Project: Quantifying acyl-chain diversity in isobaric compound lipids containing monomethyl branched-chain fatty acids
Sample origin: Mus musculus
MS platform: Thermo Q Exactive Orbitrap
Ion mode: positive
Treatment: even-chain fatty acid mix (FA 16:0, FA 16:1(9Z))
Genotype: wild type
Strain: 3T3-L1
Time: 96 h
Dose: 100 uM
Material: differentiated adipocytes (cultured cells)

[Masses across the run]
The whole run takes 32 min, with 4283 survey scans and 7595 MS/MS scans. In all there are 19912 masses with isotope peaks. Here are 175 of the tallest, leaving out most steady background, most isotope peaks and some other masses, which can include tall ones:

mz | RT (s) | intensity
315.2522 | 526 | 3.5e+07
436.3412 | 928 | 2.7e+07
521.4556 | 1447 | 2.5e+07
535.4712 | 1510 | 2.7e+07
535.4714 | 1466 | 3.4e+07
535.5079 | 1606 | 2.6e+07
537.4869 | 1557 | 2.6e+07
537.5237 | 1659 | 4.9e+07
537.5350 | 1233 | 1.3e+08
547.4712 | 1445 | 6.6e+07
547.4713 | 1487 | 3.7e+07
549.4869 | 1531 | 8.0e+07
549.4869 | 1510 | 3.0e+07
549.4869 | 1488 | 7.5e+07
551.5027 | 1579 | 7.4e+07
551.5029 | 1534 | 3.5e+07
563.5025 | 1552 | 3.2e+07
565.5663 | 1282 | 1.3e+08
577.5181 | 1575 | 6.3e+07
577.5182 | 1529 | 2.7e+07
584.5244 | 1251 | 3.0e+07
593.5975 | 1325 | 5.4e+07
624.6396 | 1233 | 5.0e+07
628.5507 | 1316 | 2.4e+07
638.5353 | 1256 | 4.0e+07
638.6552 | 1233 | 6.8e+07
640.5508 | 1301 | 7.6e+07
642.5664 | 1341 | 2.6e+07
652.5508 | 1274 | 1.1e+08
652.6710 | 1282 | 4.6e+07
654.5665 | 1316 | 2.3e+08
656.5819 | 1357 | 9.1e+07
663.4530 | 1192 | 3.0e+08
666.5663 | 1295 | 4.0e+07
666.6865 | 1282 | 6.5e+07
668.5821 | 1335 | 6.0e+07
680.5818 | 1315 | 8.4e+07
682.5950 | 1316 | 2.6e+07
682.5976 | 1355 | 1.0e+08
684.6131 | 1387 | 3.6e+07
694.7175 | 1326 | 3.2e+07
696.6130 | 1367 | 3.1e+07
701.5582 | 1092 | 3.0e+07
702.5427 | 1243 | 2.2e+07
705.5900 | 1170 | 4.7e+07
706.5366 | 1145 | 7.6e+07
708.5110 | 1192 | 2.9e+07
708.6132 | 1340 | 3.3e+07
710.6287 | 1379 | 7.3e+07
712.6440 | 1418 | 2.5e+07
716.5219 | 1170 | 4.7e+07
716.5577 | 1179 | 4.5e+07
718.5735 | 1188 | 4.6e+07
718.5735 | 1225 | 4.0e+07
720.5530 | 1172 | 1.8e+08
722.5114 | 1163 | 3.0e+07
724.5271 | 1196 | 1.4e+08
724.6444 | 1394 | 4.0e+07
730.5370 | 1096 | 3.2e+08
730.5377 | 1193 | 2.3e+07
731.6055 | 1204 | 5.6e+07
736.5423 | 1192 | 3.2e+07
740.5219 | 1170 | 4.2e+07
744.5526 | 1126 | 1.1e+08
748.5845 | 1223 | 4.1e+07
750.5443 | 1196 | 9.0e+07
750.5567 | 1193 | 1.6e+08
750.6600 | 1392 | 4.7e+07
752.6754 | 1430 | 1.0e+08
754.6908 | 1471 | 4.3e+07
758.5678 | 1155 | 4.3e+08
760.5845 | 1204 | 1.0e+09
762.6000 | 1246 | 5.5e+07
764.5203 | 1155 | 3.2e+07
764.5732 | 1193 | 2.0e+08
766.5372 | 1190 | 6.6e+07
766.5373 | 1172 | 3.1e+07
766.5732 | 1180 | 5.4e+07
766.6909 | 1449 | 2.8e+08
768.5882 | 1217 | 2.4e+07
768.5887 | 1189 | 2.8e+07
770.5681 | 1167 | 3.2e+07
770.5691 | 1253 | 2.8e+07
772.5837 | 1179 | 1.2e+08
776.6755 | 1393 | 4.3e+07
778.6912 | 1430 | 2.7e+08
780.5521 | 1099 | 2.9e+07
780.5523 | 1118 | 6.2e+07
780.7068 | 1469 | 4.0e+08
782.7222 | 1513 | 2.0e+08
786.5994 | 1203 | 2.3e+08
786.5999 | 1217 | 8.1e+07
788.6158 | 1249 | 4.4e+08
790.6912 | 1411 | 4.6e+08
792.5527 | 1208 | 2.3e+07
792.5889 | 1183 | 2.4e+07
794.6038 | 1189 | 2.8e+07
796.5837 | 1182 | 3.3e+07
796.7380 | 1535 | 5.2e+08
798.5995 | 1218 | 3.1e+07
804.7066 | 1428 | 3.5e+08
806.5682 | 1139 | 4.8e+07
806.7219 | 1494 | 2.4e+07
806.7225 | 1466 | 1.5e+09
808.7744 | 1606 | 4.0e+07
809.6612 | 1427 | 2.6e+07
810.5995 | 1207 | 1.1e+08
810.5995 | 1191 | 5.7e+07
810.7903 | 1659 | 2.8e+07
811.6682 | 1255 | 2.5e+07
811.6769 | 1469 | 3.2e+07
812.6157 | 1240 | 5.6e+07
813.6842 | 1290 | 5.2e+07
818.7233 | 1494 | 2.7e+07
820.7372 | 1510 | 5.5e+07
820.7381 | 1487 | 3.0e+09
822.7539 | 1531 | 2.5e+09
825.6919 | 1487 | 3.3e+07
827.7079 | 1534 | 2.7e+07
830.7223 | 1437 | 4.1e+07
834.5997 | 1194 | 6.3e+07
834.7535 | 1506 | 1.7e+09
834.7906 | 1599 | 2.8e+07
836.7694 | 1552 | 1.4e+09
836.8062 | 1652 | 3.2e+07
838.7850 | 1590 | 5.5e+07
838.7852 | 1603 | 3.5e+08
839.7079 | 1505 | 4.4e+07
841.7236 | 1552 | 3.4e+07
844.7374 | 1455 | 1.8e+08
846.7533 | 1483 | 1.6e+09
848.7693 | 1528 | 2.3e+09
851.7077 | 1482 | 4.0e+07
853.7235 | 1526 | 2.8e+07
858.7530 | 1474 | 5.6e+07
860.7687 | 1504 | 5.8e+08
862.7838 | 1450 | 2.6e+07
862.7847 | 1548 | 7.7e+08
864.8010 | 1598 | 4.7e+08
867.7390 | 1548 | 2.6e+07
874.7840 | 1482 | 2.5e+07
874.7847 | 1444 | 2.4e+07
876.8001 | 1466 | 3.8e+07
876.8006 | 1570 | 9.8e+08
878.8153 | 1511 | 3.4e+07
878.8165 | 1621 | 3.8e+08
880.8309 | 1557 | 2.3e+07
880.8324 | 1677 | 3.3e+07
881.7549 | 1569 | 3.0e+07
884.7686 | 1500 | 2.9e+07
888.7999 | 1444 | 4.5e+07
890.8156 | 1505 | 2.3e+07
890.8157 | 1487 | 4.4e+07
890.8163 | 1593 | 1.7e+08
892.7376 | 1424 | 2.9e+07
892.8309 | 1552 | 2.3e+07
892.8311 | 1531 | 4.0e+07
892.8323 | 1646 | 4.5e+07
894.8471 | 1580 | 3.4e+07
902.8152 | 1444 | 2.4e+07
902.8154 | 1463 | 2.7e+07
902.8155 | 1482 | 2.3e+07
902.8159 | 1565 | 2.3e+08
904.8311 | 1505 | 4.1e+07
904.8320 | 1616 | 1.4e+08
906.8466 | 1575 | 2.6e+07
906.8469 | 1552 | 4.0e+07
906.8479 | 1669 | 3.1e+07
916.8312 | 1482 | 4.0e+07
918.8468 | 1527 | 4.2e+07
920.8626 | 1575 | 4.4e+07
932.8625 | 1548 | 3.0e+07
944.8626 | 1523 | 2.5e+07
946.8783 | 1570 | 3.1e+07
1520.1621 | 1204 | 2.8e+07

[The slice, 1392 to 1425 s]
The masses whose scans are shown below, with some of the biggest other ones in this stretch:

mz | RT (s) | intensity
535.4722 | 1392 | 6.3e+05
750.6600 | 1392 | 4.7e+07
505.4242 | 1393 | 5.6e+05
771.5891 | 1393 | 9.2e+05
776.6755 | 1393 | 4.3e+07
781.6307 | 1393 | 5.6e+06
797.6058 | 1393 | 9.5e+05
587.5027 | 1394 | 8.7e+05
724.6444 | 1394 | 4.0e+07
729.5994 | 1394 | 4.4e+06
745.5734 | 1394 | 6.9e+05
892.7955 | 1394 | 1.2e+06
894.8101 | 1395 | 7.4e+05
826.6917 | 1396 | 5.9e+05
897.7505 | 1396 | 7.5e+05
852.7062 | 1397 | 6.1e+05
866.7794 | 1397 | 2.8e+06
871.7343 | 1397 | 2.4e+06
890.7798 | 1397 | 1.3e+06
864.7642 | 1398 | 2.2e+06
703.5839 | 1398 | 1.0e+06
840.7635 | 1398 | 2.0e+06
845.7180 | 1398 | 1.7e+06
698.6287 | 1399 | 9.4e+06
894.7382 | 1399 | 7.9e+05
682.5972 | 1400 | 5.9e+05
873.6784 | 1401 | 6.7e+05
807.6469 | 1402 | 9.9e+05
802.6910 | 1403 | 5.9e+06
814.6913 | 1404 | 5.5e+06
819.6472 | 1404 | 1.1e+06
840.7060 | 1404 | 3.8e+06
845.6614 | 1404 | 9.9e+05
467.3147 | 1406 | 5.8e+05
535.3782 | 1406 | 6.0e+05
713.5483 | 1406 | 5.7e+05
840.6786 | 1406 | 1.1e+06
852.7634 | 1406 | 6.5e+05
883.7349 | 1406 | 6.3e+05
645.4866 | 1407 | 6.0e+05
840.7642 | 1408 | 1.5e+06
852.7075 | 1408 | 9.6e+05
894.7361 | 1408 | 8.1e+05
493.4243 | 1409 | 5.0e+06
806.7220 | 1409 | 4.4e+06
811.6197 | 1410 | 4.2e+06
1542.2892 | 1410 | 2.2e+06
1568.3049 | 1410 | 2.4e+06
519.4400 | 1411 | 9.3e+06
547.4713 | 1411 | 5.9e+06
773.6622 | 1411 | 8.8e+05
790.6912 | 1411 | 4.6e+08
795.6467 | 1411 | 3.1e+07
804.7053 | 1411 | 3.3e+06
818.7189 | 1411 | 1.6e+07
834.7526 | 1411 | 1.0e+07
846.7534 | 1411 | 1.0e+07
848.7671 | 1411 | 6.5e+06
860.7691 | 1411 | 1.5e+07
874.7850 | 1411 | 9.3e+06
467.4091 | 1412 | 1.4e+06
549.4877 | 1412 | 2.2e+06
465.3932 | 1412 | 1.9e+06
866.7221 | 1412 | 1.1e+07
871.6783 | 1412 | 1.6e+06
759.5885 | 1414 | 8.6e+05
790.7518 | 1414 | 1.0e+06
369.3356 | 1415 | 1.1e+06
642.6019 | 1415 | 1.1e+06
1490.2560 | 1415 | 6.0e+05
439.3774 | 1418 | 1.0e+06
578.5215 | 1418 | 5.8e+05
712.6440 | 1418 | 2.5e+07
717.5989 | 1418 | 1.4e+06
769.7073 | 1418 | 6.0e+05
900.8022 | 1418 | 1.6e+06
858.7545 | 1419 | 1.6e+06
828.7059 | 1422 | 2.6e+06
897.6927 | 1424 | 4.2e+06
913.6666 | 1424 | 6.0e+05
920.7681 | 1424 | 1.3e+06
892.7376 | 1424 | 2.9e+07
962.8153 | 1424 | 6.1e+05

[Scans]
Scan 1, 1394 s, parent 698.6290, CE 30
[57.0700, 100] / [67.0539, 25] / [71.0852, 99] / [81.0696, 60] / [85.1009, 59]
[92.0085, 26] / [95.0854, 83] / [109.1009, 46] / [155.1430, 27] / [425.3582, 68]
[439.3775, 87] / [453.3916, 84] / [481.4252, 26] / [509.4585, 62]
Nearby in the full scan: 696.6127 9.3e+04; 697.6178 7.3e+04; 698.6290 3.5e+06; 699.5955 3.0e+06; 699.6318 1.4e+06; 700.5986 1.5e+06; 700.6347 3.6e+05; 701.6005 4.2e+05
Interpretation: Level 3: TG 39:0 | C42H80O6 | [M+NH4]+.
Peaks:
  57.0700 C4H9+
  67.0539 C5H7+
  71.0852 C5H11+
  81.0696 C6H9+
  85.1009 C6H13+
  95.0854 C7H11+
  109.1009 C8H13+
  155.1430 C10H19O+
  439.3775 C27H51O4+
  453.3916 C28H53O4+
  481.4252 C30H57O4+

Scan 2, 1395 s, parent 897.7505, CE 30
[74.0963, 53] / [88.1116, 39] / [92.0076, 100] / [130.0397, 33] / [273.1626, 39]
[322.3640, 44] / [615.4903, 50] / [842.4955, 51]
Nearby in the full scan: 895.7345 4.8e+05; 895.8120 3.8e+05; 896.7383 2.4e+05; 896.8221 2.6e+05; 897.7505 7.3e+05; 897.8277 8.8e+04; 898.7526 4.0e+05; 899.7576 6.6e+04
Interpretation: Best ion formula, uncertain: C55H102NaO7+. Another ion of the same compound would help confirm this.

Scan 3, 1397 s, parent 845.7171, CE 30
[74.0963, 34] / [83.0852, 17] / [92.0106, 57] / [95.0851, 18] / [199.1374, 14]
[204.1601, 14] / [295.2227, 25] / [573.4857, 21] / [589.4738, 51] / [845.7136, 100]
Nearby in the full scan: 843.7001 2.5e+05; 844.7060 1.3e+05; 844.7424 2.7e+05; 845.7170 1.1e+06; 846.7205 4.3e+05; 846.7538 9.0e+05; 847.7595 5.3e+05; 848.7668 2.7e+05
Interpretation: Best ion formula, uncertain: C51H98NaO7+.
Peaks:
  83.0852 C6H11+
  95.0851 C7H11+
  295.2227 C16H32NaO3+
  573.4857 C35H66NaO4+
  845.7136 C51H98NaO7+ precursor

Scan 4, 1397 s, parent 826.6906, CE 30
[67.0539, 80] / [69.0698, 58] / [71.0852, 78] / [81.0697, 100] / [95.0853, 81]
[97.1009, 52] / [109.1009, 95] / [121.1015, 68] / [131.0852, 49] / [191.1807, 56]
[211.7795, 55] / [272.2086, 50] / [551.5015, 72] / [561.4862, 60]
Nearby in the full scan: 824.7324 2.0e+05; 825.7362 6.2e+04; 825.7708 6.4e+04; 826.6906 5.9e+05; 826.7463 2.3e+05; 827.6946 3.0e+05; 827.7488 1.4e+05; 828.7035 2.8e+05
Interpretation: Best ion formula, uncertain: C52H92NO6+.
Peaks:
  67.0539 C5H7+
  69.0698 C5H9+
  71.0852 C5H11+
  81.0697 C6H9+
  95.0853 C7H11+
  97.1009 C7H13+
  109.1009 C8H13+
  121.1015 C9H13+
  131.0852 C10H11+
  551.5015 C35H67O4+
  561.4862 C36H65O4+

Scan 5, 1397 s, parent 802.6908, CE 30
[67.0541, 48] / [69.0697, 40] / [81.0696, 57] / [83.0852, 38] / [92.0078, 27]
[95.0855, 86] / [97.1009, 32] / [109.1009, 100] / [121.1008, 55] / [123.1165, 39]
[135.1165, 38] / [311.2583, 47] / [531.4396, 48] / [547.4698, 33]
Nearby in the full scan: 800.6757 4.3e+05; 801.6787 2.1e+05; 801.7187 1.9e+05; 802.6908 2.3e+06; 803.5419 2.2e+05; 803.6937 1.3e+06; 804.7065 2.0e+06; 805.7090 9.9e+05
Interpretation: Ion formula C50H92NO6+; adduct and structure open. Estimated probability 0.99.
Peaks:
  67.0541 C5H7+
  69.0697 C5H9+
  81.0696 C6H9+
  83.0852 C6H11+
  95.0855 C7H11+
  97.1009 C7H13+
  109.1009 C8H13+
  121.1008 C9H13+
  123.1165 C9H15+
  135.1165 C10H15+
  311.2583 C19H35O3+
  531.4396 C34H59O4+
  547.4698 C35H63O4+

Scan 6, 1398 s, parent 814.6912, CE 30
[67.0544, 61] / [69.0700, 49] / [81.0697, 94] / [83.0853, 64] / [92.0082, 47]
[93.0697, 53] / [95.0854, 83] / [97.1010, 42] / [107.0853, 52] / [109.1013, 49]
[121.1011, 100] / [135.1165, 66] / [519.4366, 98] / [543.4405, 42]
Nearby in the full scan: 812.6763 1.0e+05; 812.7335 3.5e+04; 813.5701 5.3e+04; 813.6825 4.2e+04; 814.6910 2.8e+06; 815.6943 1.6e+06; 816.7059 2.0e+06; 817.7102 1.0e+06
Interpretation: triacylglycerol; TG 48:5; C51H88O6; [M+NH4]+. Only the total of carbons and double bonds is known.
Peaks:
  67.0544 C5H7+
  69.0700 C5H9+
  81.0697 C6H9+
  83.0853 C6H11+
  93.0697 C7H9+
  95.0854 C7H11+
  97.1010 C7H13+
  107.0853 C8H11+
  109.1013 C8H13+
  121.1011 C9H13+
  135.1165 C10H15+
  543.4405 C35H59O4+

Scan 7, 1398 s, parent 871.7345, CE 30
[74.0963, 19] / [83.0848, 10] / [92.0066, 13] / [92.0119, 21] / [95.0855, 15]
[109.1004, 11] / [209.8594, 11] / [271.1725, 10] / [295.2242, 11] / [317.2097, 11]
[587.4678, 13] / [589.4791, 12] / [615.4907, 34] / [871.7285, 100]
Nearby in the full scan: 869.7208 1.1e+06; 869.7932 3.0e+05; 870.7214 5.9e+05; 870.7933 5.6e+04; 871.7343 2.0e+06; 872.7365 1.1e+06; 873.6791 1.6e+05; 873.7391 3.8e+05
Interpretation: Ion formula C53H100NaO7+; adduct and structure open. Another ion of the same compound would help confirm this.

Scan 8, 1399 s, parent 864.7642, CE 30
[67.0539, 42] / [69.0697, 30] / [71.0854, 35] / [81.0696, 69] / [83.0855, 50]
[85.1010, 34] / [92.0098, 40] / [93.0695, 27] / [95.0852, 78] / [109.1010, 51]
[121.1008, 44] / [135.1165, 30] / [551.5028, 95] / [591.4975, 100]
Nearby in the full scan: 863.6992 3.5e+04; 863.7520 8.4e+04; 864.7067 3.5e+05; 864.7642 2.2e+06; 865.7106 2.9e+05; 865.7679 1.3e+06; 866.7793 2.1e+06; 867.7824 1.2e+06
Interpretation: C53H102NO7+; most likely C53H98O7 as [M+NH4]+. No structure assigned. Estimated probability 0.85. Likely class: Glycerolipids. A better scan would help confirm this.
Peaks:
  67.0539 C5H7+
  69.0697 C5H9+
  71.0854 C5H11+
  81.0696 C6H9+
  83.0855 C6H11+
  85.1010 C6H13+
  93.0695 C7H9+
  95.0852 C7H11+
  109.1010 C8H13+
  121.1008 C9H13+
  135.1165 C10H15+
  551.5028 C35H67O4+
  591.4975 C37H67O5+

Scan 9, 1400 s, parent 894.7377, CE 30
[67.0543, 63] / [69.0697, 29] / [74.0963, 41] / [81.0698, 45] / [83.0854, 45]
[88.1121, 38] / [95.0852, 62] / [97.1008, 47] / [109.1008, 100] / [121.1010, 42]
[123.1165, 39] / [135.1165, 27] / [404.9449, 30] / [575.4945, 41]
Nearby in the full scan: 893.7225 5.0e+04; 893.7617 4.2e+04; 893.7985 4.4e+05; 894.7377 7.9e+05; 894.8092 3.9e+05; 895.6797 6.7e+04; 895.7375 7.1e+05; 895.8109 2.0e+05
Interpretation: By mass alone: 135.1165 C10H15+, 123.1165 C9H15+, 121.1010 C9H13+, 109.1008 C8H13+, 97.1008 C7H13+, 95.0852 C7H11+, 88.1121 C5H14N+, 83.0854 C6H11+, 81.0698 C6H9+, 74.0963 C4H12N+, 69.0697 C5H9+, 67.0543 C5H7+. Formula: undetermined. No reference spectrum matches.

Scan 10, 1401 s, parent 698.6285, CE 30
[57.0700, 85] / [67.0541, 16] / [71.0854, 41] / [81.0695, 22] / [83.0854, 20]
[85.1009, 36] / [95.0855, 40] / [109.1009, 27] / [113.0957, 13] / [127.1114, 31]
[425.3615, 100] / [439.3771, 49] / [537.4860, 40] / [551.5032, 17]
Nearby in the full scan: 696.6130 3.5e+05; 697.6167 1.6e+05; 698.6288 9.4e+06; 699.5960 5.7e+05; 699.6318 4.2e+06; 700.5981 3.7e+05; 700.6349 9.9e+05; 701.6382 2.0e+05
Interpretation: Lipid: TG 39:0 (C42H80O6, [M+NH4]+).
Peaks:
  57.0700 C4H9+
  67.0541 C5H7+
  71.0854 C5H11+
  81.0695 C6H9+
  83.0854 C6H11+
  85.1009 C6H13+
  95.0855 C7H11+
  109.1009 C8H13+
  113.0957 C7H13O+
  127.1114 C8H15O+
  425.3615 C26H49O4+
  439.3771 C27H51O4+
  537.4860 C34H65O4+
  551.5032 C35H67O4+

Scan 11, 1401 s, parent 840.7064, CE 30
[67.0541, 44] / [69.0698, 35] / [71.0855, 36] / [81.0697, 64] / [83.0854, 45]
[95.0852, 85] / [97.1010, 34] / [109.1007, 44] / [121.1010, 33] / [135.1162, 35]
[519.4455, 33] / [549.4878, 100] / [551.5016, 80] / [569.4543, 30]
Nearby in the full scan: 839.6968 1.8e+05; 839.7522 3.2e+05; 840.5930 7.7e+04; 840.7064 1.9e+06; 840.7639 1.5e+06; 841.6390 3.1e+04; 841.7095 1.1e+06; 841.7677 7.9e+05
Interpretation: [M+NH4]+ of TG 50:6, C53H90O6 (rule-based lipid annotation).
Peaks:
  67.0541 C5H7+
  69.0698 C5H9+
  71.0855 C5H11+
  81.0697 C6H9+
  83.0854 C6H11+
  95.0852 C7H11+
  97.1010 C7H13+
  109.1007 C8H13+
  121.1010 C9H13+
  135.1162 C10H15+
  549.4878 C35H65O4+
  551.5016 C35H67O4+
  569.4543 C37H61O4+

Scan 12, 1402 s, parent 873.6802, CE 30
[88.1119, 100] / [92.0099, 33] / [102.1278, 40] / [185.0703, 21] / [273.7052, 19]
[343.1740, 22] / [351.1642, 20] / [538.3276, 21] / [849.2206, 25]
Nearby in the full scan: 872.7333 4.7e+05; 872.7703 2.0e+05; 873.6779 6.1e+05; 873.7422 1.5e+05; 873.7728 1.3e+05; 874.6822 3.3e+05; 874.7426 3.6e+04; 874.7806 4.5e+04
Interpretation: By mass alone: 102.1278 C6H16N+, 88.1119 C5H14N+. Formula: undetermined. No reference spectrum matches.

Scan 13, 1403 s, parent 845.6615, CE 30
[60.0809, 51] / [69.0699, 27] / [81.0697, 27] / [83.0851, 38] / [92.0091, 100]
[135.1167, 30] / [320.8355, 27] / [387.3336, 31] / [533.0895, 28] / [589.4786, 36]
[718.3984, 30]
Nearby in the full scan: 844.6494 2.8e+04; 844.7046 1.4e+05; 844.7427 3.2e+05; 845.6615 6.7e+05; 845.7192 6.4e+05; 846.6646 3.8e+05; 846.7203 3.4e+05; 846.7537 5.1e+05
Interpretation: Elutes with scan 11, and together they fit one molecule, C53H90O6, as [M+NH4]+ there and [M+Na]+ here. The ion is then C53H90NaO6+.

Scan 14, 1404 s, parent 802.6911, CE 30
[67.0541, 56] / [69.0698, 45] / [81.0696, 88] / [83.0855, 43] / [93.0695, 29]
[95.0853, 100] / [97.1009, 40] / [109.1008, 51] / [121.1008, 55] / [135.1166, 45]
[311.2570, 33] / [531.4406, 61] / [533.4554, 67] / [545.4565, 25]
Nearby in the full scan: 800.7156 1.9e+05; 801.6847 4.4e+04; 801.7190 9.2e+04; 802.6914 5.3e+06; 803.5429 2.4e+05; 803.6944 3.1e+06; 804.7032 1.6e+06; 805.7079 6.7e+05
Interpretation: Lipid: TG 47:4 (C50H88O6, [M+NH4]+).
Peaks:
  67.0541 C5H7+
  69.0698 C5H9+
  81.0696 C6H9+
  83.0855 C6H11+
  93.0695 C7H9+
  95.0853 C7H11+
  97.1009 C7H13+
  109.1008 C8H13+
  121.1008 C9H13+
  135.1166 C10H15+
  311.2570 C19H35O3+
  531.4406 C34H59O4+
  533.4554 C34H61O4+
  545.4565 C35H61O4+

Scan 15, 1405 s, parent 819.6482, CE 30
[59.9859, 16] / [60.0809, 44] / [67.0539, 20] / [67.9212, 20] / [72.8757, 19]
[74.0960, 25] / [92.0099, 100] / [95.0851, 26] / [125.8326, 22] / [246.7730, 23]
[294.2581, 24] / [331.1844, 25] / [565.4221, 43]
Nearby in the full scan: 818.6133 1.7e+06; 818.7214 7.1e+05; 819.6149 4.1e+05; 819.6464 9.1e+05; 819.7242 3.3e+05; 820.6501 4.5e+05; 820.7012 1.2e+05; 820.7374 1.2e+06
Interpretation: Elutes with scan 6, and the two masses fit one molecule, C51H88O6, as [M+NH4]+ there and [M+Na]+ here. That would make the ion C51H88NaO6+.

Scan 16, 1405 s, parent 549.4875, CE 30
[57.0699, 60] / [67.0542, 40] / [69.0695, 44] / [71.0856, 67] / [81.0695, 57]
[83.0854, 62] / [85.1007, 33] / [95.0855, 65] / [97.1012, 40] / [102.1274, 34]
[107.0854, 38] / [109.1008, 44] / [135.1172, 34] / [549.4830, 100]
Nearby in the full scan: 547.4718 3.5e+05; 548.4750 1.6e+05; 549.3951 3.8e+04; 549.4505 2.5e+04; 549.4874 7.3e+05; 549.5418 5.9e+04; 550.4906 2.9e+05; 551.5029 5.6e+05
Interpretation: Ion formula C35H65O4+; adduct and structure open. Estimated probability 1.00. Likely class: Glycerolipids.
Peaks:
  57.0699 C4H9+
  67.0542 C5H7+
  69.0695 C5H9+
  71.0856 C5H11+
  81.0695 C6H9+
  83.0854 C6H11+
  85.1007 C6H13+
  95.0855 C7H11+
  97.1012 C7H13+
  107.0854 C8H11+
  109.1008 C8H13+
  135.1172 C10H15+
  549.4830 C35H65O4+ precursor

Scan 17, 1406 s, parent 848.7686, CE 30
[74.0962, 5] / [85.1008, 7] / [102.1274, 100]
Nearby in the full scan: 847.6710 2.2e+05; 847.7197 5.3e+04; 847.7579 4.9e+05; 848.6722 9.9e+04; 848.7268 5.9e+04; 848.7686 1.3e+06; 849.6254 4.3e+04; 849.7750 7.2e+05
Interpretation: Ion formula C53H102NO6+; adduct and structure open. Estimated probability 0.95. Likely class: Glycerolipids.
Peaks:
  85.1008 C6H13+

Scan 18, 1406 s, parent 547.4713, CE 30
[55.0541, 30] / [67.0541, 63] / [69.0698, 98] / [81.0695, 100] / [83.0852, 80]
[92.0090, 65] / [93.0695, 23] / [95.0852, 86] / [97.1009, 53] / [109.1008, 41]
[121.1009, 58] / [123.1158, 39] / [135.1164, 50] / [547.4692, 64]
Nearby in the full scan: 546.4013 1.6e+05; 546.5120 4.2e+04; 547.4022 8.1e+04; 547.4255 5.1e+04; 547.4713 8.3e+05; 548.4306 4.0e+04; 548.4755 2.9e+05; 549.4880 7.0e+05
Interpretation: Ion formula C35H63O4+; adduct and structure open. Estimated probability 0.97. Likely class: Glycerolipids.
Peaks:
  55.0541 C4H7+
  67.0541 C5H7+
  69.0698 C5H9+
  81.0695 C6H9+
  83.0852 C6H11+
  93.0695 C7H9+
  95.0852 C7H11+
  97.1009 C7H13+
  109.1008 C8H13+
  121.1009 C9H13+
  123.1158 C9H15+
  135.1164 C10H15+
  547.4692 C35H63O4+ precursor

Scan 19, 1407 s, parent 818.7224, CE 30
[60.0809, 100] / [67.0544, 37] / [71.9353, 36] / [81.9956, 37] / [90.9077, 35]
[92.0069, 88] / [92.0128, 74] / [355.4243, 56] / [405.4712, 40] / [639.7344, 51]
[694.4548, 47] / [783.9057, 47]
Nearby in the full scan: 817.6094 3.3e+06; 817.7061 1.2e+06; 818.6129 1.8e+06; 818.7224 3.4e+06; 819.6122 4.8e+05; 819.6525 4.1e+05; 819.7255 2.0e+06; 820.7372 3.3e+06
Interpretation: Best ion formula, uncertain: C51H96NO6+.

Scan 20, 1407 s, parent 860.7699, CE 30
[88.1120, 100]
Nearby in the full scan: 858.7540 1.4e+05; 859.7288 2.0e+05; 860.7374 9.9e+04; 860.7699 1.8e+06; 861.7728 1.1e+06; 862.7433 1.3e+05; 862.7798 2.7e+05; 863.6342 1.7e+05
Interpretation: Best ion formula, uncertain: C54H102NO6+. Estimated probability 0.80.

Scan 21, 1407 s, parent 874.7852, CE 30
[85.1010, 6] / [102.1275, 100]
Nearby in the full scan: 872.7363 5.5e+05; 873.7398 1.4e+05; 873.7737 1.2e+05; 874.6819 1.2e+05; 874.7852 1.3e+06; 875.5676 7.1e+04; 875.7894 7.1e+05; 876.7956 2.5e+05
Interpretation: Ion formula C55H104NO6+; adduct and structure open. Estimated probability 0.91. Likely class: Glycerolipids.
Peaks:
  85.1010 C6H13+

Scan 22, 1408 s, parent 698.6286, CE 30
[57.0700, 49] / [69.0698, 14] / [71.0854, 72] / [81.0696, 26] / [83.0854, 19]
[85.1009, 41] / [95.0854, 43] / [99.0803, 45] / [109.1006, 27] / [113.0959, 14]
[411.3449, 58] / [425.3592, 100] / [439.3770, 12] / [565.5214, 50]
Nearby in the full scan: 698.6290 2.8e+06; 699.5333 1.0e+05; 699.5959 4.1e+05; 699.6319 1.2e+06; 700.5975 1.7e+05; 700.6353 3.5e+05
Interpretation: Ion formula C42H84NO6+; adduct and structure open. Estimated probability 0.99. Likely class: Glycerolipids.
Peaks:
  57.0700 C4H9+
  69.0698 C5H9+
  71.0854 C5H11+
  81.0696 C6H9+
  83.0854 C6H11+
  85.1009 C6H13+
  95.0854 C7H11+
  99.0803 C6H11O+
  109.1006 C8H13+
  113.0959 C7H13O+
  411.3449 C25H47O4+
  439.3770 C27H51O4+
  565.5214 C39H67NO+•

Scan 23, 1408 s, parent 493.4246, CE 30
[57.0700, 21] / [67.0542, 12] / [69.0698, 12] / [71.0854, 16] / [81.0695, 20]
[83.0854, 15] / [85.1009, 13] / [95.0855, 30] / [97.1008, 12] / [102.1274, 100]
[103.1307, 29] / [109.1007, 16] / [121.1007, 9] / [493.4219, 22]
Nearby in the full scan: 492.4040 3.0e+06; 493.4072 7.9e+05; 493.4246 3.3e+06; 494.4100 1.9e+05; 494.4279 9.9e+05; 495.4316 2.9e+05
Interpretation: Ion formula C31H57O4+; adduct and structure open. Possibly formed in the source. Estimated probability 0.92.
Peaks:
  57.0700 C4H9+
  67.0542 C5H7+
  69.0698 C5H9+
  71.0854 C5H11+
  81.0695 C6H9+
  83.0854 C6H11+
  85.1009 C6H13+
  95.0855 C7H11+
  97.1008 C7H13+
  109.1007 C8H13+
  121.1007 C9H13+
  493.4219 C31H57O4+ precursor

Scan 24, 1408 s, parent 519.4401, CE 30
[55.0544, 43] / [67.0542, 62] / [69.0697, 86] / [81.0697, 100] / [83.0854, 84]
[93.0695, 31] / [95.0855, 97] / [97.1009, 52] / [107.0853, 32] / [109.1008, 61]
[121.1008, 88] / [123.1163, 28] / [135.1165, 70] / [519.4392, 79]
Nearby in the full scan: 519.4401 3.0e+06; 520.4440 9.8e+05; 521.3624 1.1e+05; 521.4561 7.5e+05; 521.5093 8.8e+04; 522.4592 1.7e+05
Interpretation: Ion formula C33H59O4+; adduct and structure open. Possibly formed in the source. Estimated probability 0.93.
Peaks:
  55.0544 C4H7+
  67.0542 C5H7+
  69.0697 C5H9+
  81.0697 C6H9+
  83.0854 C6H11+
  93.0695 C7H9+
  95.0855 C7H11+
  97.1009 C7H13+
  107.0853 C8H11+
  109.1008 C8H13+
  121.1008 C9H13+
  123.1163 C9H15+
  135.1165 C10H15+
  519.4392 C33H59O4+ precursor

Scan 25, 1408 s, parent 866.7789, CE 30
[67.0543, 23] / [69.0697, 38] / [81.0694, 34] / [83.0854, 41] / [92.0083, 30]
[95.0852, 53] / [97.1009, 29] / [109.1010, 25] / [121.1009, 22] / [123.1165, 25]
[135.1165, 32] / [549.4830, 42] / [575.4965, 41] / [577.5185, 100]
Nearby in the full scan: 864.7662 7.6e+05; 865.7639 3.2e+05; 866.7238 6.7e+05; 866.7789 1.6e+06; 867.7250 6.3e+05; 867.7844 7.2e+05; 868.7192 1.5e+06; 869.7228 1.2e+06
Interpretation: Best ion formula, uncertain: C53H104NO7+.
Peaks:
  67.0543 C5H7+
  69.0697 C5H9+
  81.0694 C6H9+
  83.0854 C6H11+
  95.0852 C7H11+
  97.1009 C7H13+
  109.1010 C8H13+
  121.1009 C9H13+
  123.1165 C9H15+
  135.1165 C10H15+
  577.5185 C37H69O4+

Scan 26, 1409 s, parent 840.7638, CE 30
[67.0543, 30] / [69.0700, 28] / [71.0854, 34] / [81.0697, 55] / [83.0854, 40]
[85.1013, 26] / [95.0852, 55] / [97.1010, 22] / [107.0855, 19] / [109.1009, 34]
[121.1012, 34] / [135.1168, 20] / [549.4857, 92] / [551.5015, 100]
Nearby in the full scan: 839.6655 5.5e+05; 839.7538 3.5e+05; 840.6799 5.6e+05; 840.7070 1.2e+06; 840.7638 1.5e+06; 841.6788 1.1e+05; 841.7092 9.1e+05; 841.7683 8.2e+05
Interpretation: Best ion formula, uncertain: C51H102NO7+. The spectrum may be mixed.
Peaks:
  67.0543 C5H7+
  69.0700 C5H9+
  71.0854 C5H11+
  81.0697 C6H9+
  83.0854 C6H11+
  85.1013 C6H13+
  95.0852 C7H11+
  97.1010 C7H13+
  107.0855 C8H11+
  109.1009 C8H13+
  121.1012 C9H13+
  135.1168 C10H15+
  551.5015 C35H67O4+

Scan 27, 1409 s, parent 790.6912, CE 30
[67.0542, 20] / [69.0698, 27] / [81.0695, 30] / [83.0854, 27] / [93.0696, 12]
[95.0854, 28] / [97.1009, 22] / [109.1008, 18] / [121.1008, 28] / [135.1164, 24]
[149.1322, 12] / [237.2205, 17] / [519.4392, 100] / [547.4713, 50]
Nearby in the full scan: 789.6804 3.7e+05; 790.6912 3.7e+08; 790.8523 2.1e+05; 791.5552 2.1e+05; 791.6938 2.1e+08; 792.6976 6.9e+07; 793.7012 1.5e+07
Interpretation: [M+NH4]+ of TG 46:3, C49H88O6 (rule-based lipid annotation).
Peaks:
  67.0542 C5H7+
  69.0698 C5H9+
  81.0695 C6H9+
  83.0854 C6H11+
  93.0696 C7H9+
  95.0854 C7H11+
  97.1009 C7H13+
  109.1008 C8H13+
  121.1008 C9H13+
  135.1164 C10H15+
  149.1322 C11H17+
  237.2205 C16H29O+
  519.4392 C33H59O4+
  547.4713 C35H63O4+

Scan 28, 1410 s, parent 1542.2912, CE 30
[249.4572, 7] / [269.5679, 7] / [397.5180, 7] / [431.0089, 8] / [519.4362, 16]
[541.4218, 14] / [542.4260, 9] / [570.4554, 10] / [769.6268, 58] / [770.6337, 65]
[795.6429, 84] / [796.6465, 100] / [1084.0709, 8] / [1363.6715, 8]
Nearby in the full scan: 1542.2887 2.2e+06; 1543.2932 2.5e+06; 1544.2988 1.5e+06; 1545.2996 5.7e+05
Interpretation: Best ion formula, uncertain: C98H173O12+. Another ion of the same compound would help confirm this. Some main peaks are unassigned, so the spectrum may be mixed.

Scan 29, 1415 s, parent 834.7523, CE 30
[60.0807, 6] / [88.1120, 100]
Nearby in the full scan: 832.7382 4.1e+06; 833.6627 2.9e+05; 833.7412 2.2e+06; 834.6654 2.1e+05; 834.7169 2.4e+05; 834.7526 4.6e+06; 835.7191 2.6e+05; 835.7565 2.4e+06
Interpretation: Best ion formula, uncertain: C52H100NO6+. Estimated probability 0.88. Likely class: Glycerolipids.

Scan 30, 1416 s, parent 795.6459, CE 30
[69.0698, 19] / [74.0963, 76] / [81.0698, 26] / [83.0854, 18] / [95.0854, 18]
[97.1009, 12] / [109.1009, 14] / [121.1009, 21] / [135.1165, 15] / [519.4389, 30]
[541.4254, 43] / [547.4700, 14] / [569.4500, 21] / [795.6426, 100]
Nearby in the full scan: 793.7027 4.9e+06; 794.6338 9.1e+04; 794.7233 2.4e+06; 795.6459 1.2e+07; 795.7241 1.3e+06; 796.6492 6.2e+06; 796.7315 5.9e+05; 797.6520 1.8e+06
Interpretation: Comes out with scan 27, and the two masses fit one molecule, C49H88O6, as [M+NH4]+ there and [M+Na]+ here. That would make the ion C49H88NaO6+.
Peaks:
  69.0698 C5H9+
  81.0698 C6H9+
  83.0854 C6H11+
  95.0854 C7H11+
  97.1009 C7H13+
  109.1009 C8H13+
  121.1009 C9H13+
  135.1165 C10H15+
  519.4389 C33H59O4+
  541.4254 C35H57O4+
  795.6426 C49H88NaO6+ precursor

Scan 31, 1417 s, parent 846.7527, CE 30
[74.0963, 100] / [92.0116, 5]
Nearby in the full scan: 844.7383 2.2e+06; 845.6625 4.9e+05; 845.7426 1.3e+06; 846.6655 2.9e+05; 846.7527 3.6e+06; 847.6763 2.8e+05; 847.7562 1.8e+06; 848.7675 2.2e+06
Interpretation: Best ion formula, uncertain: C53H100NO6+. Estimated probability 0.82.

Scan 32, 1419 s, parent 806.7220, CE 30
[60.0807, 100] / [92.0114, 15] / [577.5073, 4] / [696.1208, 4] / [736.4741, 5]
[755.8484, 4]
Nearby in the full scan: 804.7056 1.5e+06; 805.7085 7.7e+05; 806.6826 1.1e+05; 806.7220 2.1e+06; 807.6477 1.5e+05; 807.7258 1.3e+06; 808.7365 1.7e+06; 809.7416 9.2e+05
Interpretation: Best ion formula, uncertain: C50H96NO6+. Estimated probability 0.63.

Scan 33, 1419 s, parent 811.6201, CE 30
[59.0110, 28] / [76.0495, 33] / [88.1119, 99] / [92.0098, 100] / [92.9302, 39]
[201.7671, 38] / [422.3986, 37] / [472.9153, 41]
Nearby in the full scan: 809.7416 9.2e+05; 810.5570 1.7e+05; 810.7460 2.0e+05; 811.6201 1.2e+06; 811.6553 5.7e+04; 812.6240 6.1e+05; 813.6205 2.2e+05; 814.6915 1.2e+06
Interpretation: Comes out with scan 27, and together they fit one molecule, C49H88O6, as [M+NH4]+ there and [M+K]+ here. So this ion is probably C49H88KO6+.

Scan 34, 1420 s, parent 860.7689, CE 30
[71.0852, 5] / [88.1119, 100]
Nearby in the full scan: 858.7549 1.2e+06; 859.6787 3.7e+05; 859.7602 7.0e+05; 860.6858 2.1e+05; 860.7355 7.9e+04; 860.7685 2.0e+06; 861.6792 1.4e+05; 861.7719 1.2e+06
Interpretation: Best ion formula, uncertain: C54H102NO6+. Estimated probability 0.80.
Peaks:
  71.0852 C5H11+

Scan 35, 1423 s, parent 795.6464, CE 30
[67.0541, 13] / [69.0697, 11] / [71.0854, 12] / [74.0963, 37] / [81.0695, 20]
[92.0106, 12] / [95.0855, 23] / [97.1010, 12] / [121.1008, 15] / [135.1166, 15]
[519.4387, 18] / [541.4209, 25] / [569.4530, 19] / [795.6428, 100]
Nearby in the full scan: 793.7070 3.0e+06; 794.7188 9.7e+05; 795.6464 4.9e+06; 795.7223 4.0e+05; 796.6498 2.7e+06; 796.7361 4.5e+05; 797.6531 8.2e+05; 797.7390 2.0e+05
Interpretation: This mass peaks at the same time as that of scan 27, and together they fit one molecule, C49H88O6, as [M+NH4]+ there and [M+Na]+ here. The ion is then C49H88NaO6+.
Peaks:
  67.0541 C5H7+
  69.0697 C5H9+
  71.0854 C5H11+
  81.0695 C6H9+
  95.0855 C7H11+
  97.1010 C7H13+
  121.1008 C9H13+
  135.1166 C10H15+
  541.4209 C33H58NaO4+
  795.6428 C49H88NaO6+ precursor

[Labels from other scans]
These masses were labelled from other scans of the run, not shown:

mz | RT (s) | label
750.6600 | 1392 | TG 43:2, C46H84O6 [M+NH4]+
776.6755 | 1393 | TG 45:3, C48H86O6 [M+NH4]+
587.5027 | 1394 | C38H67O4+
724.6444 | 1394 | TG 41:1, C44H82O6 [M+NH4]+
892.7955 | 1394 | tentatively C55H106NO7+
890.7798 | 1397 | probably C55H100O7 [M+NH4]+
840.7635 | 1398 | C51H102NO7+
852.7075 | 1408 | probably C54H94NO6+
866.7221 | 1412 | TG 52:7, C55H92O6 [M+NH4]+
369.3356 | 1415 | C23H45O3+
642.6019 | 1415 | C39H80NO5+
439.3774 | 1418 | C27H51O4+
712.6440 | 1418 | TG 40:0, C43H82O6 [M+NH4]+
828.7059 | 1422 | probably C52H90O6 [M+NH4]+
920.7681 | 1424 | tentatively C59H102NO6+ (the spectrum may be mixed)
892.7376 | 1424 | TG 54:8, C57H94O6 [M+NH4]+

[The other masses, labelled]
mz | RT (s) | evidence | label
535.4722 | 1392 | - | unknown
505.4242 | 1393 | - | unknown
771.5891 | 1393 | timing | probably [M+K]+ of the molecule that gives 750.6600 (TG 43:2)
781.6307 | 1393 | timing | probably [M+Na]+ of the molecule that gives 776.6755 (TG 45:3)
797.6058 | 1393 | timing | probably [M+K]+ of the molecule that gives 776.6755 (TG 45:3)
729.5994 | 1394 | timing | probably [M+Na]+ of the molecule that gives 724.6444 (TG 41:1)
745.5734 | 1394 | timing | probably [M+K]+ of the molecule that gives 724.6444 (TG 41:1)
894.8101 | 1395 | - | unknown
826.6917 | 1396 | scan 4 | tentatively C52H92NO6+
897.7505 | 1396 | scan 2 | tentatively C55H102NaO7+
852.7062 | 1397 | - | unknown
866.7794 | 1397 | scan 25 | tentatively C53H104NO7+
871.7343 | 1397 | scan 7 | probably C53H100NaO7+
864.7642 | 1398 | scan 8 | probably C53H98O7 [M+NH4]+
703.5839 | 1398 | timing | probably [M+Na]+ of the molecule that gives 698.6287 (TG 39:0)
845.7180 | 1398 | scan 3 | tentatively C51H98NaO7+
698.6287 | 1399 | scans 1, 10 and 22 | TG 39:0, C42H80O6 [M+NH4]+
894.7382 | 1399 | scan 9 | unknown
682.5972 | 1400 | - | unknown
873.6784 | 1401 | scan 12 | unknown
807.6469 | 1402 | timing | probably [M+Na]+ of the molecule that gives 802.6910 (TG 47:4)
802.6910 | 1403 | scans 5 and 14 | TG 47:4, C50H88O6 [M+NH4]+
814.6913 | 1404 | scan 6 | TG 48:5, C51H88O6 [M+NH4]+
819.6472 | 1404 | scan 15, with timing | probably [M+Na]+ of the molecule that gives 814.6913 (TG 48:5)
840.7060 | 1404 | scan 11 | TG 50:6, C53H90O6 [M+NH4]+
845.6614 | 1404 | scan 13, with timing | probably [M+Na]+ of the molecule that gives 840.7060 (TG 50:6)
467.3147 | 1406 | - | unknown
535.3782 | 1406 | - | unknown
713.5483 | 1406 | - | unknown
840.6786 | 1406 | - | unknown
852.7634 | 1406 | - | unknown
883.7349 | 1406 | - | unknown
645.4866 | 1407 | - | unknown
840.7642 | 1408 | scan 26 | tentatively C51H102NO7+ (the spectrum may be mixed)
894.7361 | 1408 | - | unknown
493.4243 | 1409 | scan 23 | probably C31H57O4+
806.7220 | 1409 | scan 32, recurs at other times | tentatively C50H96NO6+ (perhaps background, or a peak's tail)
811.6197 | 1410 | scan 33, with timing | probably [M+K]+ of the molecule that gives 790.6912 (TG 46:3)
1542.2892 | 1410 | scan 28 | tentatively C98H173O12+ (the spectrum may be mixed)
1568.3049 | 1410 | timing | probably [2M+Na]+ of the molecule that gives 790.6912 (TG 46:3)
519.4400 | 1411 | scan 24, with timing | C33H59O4+, probably an in-source fragment of the molecule that gives 790.6912 (TG 46:3)
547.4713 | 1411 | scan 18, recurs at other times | C35H63O4+ (perhaps background, or a peak's tail)
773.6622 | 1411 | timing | probably [M+H]+ of the molecule that gives 790.6912 (TG 46:3)
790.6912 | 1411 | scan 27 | TG 46:3, C49H88O6 [M+NH4]+
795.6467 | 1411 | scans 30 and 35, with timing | probably [M+Na]+ of the molecule that gives 790.6912 (TG 46:3)
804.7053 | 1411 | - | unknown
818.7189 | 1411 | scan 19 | tentatively C51H96NO6+
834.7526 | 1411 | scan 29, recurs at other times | tentatively C52H100NO6+ (perhaps background, or a peak's tail)
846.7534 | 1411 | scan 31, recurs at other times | tentatively C53H100NO6+ (perhaps background, or a peak's tail)
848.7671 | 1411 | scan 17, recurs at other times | C53H102NO6+ (perhaps background, or a peak's tail)
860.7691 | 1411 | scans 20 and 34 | tentatively C54H102NO6+
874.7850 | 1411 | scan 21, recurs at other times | C55H104NO6+ (perhaps background, or a peak's tail)
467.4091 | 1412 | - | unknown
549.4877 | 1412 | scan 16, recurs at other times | C35H65O4+ (perhaps background, or a peak's tail)
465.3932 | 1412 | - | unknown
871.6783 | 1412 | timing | probably [M+Na]+ of the molecule that gives 866.7221 (TG 52:7)
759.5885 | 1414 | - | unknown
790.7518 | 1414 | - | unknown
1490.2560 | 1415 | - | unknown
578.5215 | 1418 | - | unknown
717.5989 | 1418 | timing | probably [M+Na]+ of the molecule that gives 712.6440 (TG 40:0)
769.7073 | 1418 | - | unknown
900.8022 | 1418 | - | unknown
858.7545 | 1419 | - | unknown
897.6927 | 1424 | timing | probably [M+Na]+ of the molecule that gives 892.7376 (TG 54:8)
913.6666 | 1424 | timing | probably [M+K]+ of the molecule that gives 892.7376 (TG 54:8)
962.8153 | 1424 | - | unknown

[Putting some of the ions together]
- At 1392 s, 2 masses probably come from one molecule, TG 43:2 (C46H84O6): 750.6600 [M+NH4]+ and 771.5891 [M+K]+.
- At 1393 s, 3 masses probably come from one molecule, TG 45:3 (C48H86O6): 776.6755 [M+NH4]+, 781.6307 [M+Na]+ and 797.6058 [M+K]+.
- At 1394 s, 3 masses probably come from one molecule, TG 41:1 (C44H82O6): 724.6444 [M+NH4]+, 729.5994 [M+Na]+ and 745.5734 [M+K]+.
- At 1399 s, 2 masses probably come from one molecule, TG 39:0 (C42H80O6): 698.6287 [M+NH4]+ and 703.5839 [M+Na]+.
- At 1403 s, 2 masses probably come from one molecule, TG 47:4 (C50H88O6): 802.6910 [M+NH4]+ and 807.6469 [M+Na]+.
- At 1404 s, 2 masses probably come from one molecule, TG 48:5 (C51H88O6): 814.6913 [M+NH4]+ and 819.6472 [M+Na]+.
- At 1404 s, 2 masses probably come from one molecule, TG 50:6 (C53H90O6): 840.7060 [M+NH4]+ and 845.6614 [M+Na]+.
- At 1411 s, 6 masses probably come from one molecule, TG 46:3 (C49H88O6): 790.6912 [M+NH4]+, 773.6622 [M+H]+, 795.6467 [M+Na]+, 811.6197 [M+K]+, 1568.3049 [2M+Na]+ and 519.4400 fragment.
- At 1412 s, 2 masses probably come from one molecule, TG 52:7 (C55H92O6): 866.7221 [M+NH4]+ and 871.6783 [M+Na]+.
- At 1418 s, 2 masses probably come from one molecule, TG 40:0 (C43H82O6): 712.6440 [M+NH4]+ and 717.5989 [M+Na]+.
- At 1424 s, 3 masses probably come from one molecule, TG 54:8 (C57H94O6): 892.7376 [M+NH4]+, 897.6927 [M+Na]+ and 913.6666 [M+K]+.